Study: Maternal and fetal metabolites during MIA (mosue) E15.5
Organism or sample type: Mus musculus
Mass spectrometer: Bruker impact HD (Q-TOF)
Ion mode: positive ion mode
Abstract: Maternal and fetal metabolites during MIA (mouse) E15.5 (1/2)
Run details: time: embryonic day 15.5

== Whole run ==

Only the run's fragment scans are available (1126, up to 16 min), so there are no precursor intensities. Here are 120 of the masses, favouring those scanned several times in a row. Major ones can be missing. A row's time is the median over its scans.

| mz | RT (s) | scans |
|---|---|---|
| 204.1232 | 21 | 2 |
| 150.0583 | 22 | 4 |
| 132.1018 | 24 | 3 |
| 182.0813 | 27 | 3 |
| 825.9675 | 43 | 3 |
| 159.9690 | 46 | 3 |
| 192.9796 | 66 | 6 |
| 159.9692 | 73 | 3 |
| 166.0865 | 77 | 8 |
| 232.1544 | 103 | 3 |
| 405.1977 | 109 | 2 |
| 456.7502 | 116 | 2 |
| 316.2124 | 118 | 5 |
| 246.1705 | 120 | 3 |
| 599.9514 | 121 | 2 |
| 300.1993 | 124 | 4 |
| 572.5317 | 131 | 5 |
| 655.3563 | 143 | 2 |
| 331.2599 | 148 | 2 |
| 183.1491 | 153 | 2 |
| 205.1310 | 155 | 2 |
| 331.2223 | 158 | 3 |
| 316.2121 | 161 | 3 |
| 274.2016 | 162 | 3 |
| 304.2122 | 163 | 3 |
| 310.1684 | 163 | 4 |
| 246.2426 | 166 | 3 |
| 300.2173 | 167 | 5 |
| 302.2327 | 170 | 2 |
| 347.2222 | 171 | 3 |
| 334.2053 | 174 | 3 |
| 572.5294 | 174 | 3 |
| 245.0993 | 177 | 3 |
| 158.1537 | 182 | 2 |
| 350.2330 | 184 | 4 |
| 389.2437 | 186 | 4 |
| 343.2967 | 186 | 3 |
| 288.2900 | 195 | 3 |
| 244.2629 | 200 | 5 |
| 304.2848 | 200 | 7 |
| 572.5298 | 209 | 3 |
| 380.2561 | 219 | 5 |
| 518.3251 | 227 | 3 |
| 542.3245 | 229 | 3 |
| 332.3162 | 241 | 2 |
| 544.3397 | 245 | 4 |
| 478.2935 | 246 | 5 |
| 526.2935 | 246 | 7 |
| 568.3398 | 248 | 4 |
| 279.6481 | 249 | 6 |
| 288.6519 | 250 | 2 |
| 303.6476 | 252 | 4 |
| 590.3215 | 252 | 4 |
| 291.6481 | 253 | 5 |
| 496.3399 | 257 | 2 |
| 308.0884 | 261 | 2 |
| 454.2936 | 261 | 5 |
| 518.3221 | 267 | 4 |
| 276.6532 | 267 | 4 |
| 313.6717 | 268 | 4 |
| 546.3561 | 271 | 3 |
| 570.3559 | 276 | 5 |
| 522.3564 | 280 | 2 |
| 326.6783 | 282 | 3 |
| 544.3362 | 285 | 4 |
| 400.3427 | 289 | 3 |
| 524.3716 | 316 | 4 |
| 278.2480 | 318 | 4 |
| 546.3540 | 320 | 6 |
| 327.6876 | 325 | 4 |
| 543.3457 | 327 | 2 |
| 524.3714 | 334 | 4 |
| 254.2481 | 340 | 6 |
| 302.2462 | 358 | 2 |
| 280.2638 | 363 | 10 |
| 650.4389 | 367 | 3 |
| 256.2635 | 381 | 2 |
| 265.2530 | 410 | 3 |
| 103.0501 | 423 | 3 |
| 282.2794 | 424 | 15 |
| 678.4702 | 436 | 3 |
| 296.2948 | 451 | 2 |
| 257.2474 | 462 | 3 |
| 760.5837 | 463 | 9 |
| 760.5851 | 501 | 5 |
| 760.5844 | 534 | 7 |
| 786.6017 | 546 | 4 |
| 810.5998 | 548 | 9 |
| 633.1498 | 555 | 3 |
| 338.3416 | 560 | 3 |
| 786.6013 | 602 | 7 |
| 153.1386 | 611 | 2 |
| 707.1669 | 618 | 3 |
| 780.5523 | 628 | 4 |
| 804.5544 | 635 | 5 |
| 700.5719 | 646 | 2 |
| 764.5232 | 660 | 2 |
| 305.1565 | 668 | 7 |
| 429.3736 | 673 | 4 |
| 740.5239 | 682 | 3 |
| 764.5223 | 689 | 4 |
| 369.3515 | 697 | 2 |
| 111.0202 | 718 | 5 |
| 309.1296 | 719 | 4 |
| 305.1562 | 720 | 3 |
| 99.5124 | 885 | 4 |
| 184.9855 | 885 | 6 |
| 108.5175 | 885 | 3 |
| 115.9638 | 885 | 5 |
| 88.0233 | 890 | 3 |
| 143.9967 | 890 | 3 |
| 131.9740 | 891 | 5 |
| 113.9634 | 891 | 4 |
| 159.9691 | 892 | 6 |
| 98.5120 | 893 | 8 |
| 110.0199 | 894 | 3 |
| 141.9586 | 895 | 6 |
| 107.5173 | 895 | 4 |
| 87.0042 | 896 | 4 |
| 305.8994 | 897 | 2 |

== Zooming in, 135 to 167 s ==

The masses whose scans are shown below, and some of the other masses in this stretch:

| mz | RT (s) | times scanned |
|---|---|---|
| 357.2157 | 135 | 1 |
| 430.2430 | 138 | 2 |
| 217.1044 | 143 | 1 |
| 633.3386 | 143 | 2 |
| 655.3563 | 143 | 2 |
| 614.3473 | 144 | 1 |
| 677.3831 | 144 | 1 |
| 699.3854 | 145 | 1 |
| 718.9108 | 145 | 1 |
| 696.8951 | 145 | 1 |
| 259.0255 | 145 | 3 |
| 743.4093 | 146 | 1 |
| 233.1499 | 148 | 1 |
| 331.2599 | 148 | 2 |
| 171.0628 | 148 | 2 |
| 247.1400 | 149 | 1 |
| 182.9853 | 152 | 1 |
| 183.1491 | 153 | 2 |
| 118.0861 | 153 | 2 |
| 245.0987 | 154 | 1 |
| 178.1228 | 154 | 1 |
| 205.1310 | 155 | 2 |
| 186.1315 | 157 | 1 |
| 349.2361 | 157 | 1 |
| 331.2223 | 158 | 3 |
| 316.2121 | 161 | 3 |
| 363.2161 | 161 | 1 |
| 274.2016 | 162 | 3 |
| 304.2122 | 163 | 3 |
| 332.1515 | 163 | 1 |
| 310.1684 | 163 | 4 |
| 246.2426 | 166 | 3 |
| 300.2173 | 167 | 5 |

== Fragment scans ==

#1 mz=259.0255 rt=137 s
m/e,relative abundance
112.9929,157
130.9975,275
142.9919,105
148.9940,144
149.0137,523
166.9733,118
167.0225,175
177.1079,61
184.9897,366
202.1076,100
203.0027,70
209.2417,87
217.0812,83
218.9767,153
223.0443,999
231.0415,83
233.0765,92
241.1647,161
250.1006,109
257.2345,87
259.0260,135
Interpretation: Likely metal adduct ion.

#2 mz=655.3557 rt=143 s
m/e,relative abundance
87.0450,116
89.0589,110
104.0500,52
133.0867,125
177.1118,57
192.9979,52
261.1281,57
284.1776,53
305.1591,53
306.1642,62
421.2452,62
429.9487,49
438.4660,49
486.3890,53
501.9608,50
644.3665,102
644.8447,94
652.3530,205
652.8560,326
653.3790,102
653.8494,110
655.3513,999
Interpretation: Small ions: 104.0500 C7H6N+, 89.0589 C4H9O2+. Possible markers: 89.0589 (polyethylene glycol unit). No formula scored well. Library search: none.

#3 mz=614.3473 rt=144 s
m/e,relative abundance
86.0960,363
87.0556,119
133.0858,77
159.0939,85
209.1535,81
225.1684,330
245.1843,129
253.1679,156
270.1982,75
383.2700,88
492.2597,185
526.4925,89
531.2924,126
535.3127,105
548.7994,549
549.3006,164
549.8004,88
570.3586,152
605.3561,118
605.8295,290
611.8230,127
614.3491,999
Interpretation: Neutral losses: CO2 to 570.3586. Small ions: 133.0858 C6H13O3+, 87.0556 C3H7N2O+, 86.0960 C5H12N+. Possible markers: 86.0960 (leucine or isoleucine immonium). No formula scored well. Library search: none.

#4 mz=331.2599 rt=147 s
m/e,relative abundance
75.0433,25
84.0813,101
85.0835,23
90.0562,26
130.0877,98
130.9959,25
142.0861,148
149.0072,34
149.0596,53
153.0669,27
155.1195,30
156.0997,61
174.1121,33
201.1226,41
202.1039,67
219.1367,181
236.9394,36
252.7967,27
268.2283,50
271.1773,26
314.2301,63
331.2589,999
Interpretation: Best ion formula, uncertain: C17H35N2O4+.

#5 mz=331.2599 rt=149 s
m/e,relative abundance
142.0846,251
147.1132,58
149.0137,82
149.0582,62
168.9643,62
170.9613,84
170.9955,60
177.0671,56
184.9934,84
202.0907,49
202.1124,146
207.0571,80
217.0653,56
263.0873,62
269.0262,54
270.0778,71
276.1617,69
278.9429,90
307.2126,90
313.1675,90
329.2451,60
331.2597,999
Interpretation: Best ion formula, uncertain: C17H35N2O4+. This scan alone may not settle the call.

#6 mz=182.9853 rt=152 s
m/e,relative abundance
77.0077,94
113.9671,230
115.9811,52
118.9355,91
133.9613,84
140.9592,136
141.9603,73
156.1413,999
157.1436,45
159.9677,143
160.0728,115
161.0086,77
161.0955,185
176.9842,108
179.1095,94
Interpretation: Likely inorganic or metal-containing ion. This scan alone may not settle the call.

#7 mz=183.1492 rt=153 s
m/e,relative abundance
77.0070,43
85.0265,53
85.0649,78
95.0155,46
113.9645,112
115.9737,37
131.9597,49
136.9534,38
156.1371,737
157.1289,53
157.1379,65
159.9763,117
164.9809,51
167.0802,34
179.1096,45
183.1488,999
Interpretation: C10H19N2O+; most likely C10H18N2O as [M+H]+. No structure assigned. This scan alone may not settle the call.
Annotated peaks: 85.0649 C5H9O+ loss of C5H10N2; 156.1371 C9H18NO+ loss of HCN; 183.1488 precursor

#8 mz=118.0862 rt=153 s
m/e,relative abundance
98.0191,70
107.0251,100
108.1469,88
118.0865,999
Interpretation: Composition C5H12NO2+; not identified further.

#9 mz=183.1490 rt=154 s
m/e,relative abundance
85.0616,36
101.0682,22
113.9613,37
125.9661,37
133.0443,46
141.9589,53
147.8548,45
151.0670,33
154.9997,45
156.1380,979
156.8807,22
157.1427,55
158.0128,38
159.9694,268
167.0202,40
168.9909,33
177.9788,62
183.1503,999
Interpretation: Neutral losses: HCN to 156.1380. Small ions: 156.1380 C9H18NO+. No formula scored well. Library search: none.

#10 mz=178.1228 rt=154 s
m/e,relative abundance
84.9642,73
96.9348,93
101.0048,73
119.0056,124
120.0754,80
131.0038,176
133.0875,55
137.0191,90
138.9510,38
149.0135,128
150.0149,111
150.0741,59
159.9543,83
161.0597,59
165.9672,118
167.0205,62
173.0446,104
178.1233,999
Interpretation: Composition C11H16NO+; not identified further. This scan alone may not settle the call.

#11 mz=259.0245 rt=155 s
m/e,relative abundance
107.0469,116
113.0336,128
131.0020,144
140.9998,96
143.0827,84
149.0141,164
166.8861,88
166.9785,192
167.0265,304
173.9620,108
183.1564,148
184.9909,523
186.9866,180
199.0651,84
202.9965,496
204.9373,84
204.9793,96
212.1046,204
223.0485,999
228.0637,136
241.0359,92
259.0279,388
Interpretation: Neutral losses: HCl to 223.0485. No formula scored well. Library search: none.

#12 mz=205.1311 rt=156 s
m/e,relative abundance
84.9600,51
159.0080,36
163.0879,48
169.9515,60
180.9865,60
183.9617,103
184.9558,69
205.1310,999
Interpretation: Elutes with scan 7, and together they fit one molecule, C10H18N2O, as [M+H]+ there and [M+Na]+ here. That would make the ion C10H18N2NaO+.

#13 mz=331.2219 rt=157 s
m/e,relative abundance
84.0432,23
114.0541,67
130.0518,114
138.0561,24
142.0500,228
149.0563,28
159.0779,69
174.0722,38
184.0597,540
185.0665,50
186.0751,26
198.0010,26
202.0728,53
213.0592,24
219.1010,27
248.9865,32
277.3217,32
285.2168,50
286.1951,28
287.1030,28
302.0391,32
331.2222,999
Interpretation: Small ions: 142.0500 C6H8NO3+, 114.0541 C5H8NO2+. No formula scored well. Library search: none.

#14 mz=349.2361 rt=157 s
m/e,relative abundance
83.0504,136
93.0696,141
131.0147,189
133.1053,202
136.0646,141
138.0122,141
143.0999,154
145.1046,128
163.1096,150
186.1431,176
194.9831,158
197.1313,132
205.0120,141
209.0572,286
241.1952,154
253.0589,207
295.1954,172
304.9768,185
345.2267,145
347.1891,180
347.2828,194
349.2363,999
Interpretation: Best ion formula, uncertain: C21H33O4+. Much of the strong signal is not assigned to this ion.

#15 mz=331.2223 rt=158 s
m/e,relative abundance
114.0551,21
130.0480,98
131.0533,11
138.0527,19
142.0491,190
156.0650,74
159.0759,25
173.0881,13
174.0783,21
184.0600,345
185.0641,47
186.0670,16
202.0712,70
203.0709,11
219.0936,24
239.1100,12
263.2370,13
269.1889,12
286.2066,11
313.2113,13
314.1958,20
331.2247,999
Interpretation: Small ions: 142.0491 C6H8NO3+, 114.0551 C5H8NO2+. No formula scored well. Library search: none.

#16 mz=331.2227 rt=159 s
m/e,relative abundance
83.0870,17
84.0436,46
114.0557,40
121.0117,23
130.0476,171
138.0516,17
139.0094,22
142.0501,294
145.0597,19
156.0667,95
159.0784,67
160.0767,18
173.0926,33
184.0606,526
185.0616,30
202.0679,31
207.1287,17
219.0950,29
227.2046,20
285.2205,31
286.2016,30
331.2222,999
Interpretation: Small ions: 142.0501 C6H8NO3+, 84.0436 C4H6NO+. No formula scored well. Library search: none.

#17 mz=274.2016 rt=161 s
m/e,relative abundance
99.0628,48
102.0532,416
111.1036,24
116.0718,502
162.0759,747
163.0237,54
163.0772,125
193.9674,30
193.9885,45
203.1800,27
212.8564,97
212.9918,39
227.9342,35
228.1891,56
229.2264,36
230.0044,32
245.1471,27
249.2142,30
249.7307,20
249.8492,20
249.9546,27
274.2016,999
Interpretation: Best ion formula, uncertain: C14H28NO4+. This scan alone may not settle the call.

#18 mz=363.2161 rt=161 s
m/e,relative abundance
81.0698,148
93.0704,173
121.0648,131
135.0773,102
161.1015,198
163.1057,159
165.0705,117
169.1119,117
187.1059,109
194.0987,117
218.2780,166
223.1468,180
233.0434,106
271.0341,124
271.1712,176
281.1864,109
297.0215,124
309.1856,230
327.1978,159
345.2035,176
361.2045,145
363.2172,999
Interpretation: C21H31O5+; most likely C21H30O5 as [M+H]+. No structure assigned.

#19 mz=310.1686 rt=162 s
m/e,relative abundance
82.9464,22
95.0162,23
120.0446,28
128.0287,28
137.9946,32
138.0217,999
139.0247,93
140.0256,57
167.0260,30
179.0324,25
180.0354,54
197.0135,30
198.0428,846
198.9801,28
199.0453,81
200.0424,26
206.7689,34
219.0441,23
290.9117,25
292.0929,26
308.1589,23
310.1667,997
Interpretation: Candidate ion formulas, none certain: C13H28NO5S+ 0.41. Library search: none.

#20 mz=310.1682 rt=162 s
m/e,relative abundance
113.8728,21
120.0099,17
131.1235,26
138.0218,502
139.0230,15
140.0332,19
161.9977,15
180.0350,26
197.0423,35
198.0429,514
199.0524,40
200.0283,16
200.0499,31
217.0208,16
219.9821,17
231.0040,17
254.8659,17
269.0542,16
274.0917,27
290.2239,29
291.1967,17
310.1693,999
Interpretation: Candidate ion formulas, none certain: C13H28NO5S+ 0.29. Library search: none.

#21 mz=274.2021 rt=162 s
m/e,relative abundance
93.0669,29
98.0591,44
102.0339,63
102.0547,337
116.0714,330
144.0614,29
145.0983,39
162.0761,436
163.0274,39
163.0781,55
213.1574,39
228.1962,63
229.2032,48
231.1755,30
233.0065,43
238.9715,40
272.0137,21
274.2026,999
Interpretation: Neutral losses: CH2O2 to 228.1962. Small ions: 102.0547 C4H8NO2+. No formula scored well. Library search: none.

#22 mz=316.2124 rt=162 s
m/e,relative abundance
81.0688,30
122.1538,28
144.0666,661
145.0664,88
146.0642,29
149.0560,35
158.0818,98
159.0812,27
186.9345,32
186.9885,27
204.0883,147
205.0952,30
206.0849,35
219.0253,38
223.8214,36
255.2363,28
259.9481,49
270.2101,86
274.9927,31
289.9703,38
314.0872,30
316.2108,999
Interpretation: Best ion formula, uncertain: C16H30NO5+. This scan alone may not settle the call.

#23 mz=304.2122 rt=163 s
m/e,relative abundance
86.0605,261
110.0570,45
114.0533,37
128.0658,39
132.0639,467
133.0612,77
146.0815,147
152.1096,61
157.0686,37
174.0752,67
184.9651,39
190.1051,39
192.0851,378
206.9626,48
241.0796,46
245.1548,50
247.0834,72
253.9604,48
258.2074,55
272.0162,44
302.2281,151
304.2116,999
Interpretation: Best ion formula, uncertain: C15H30NO5+.
Annotated peaks: 86.0605 C4H8NO+; 132.0639 C5H10NO3+; 146.0815 C6H12NO3+; 174.0752 C7H12NO4+; 192.0851 C7H14NO5+; 304.2116 precursor
Chance of each structure for C15H29NO5 [M+H]+: dibutyl (2S)-2-(3-hydroxypropylamino)butanedioate, CCCCOC(=O)CC(NCCCO)C(=O)OCCCC 0.14; none of these 0.86

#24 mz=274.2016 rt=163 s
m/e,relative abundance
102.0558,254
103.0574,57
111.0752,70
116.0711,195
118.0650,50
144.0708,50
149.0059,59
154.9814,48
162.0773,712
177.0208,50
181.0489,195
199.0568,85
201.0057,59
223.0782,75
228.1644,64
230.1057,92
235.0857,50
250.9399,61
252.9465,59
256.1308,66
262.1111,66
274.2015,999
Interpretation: C14H28NO4+; most likely C14H27NO4 as [M+H]+. No structure assigned.

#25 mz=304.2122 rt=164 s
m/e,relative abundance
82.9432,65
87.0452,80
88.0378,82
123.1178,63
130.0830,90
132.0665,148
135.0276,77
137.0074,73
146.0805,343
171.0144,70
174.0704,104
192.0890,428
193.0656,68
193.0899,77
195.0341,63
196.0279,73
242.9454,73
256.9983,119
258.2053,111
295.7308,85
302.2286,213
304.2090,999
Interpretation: Composition C15H30NO5+; not identified further. This scan alone may not settle the call.

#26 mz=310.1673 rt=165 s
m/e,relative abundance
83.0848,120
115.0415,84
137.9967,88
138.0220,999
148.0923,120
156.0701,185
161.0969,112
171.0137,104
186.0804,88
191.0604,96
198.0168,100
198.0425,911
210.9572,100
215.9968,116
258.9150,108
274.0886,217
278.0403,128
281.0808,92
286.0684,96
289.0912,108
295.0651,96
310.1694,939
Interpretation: Small ions: 83.0848 C6H11+. Candidate ion formulas, none certain: C16H25ClN3O+ 0.09. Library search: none.

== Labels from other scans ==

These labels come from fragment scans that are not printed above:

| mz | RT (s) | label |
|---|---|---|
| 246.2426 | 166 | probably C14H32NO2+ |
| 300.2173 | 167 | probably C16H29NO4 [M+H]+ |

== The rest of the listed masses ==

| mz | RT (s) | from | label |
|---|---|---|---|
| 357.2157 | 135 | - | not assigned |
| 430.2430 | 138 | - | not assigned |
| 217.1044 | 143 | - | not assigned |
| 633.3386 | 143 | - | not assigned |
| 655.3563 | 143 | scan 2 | not assigned |
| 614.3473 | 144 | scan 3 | not assigned |
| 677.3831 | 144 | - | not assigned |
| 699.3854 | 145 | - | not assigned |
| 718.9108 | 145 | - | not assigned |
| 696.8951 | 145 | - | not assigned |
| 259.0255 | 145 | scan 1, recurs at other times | probably a metal adduct ion (perhaps background, or a peak's tail) |
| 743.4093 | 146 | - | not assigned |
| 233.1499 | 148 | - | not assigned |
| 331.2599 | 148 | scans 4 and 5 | tentatively C17H35N2O4+ |
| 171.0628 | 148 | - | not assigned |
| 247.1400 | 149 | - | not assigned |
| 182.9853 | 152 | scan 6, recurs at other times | probably an inorganic or metal-containing ion (perhaps background, or a peak's tail) |
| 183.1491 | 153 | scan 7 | probably C10H18N2O [M+H]+ |
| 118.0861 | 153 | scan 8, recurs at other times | probably C5H12NO2+ (perhaps background, or a peak's tail) |
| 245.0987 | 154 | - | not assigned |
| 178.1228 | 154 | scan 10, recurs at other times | probably C11H16NO+ (perhaps background, or a peak's tail) |
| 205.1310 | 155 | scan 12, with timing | probably [M+Na]+ of the molecule that gives 183.1491 (C10H18N2O) |
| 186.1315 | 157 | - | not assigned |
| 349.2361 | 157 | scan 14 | tentatively C21H33O4+ (the spectrum may be mixed) |
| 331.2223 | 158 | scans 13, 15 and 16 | not assigned |
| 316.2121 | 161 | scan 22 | tentatively C16H30NO5+ |
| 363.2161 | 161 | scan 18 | probably C21H30O5 [M+H]+ |
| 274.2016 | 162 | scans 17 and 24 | probably C14H27NO4 [M+H]+ |
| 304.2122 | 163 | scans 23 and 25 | tentatively C15H30NO5+ |
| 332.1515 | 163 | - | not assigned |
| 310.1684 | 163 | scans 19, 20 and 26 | not assigned |

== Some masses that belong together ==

- At 153 s, 2 masses probably come from one molecule, C10H18N2O: 183.1491 [M+H]+ and 205.1310 [M+Na]+.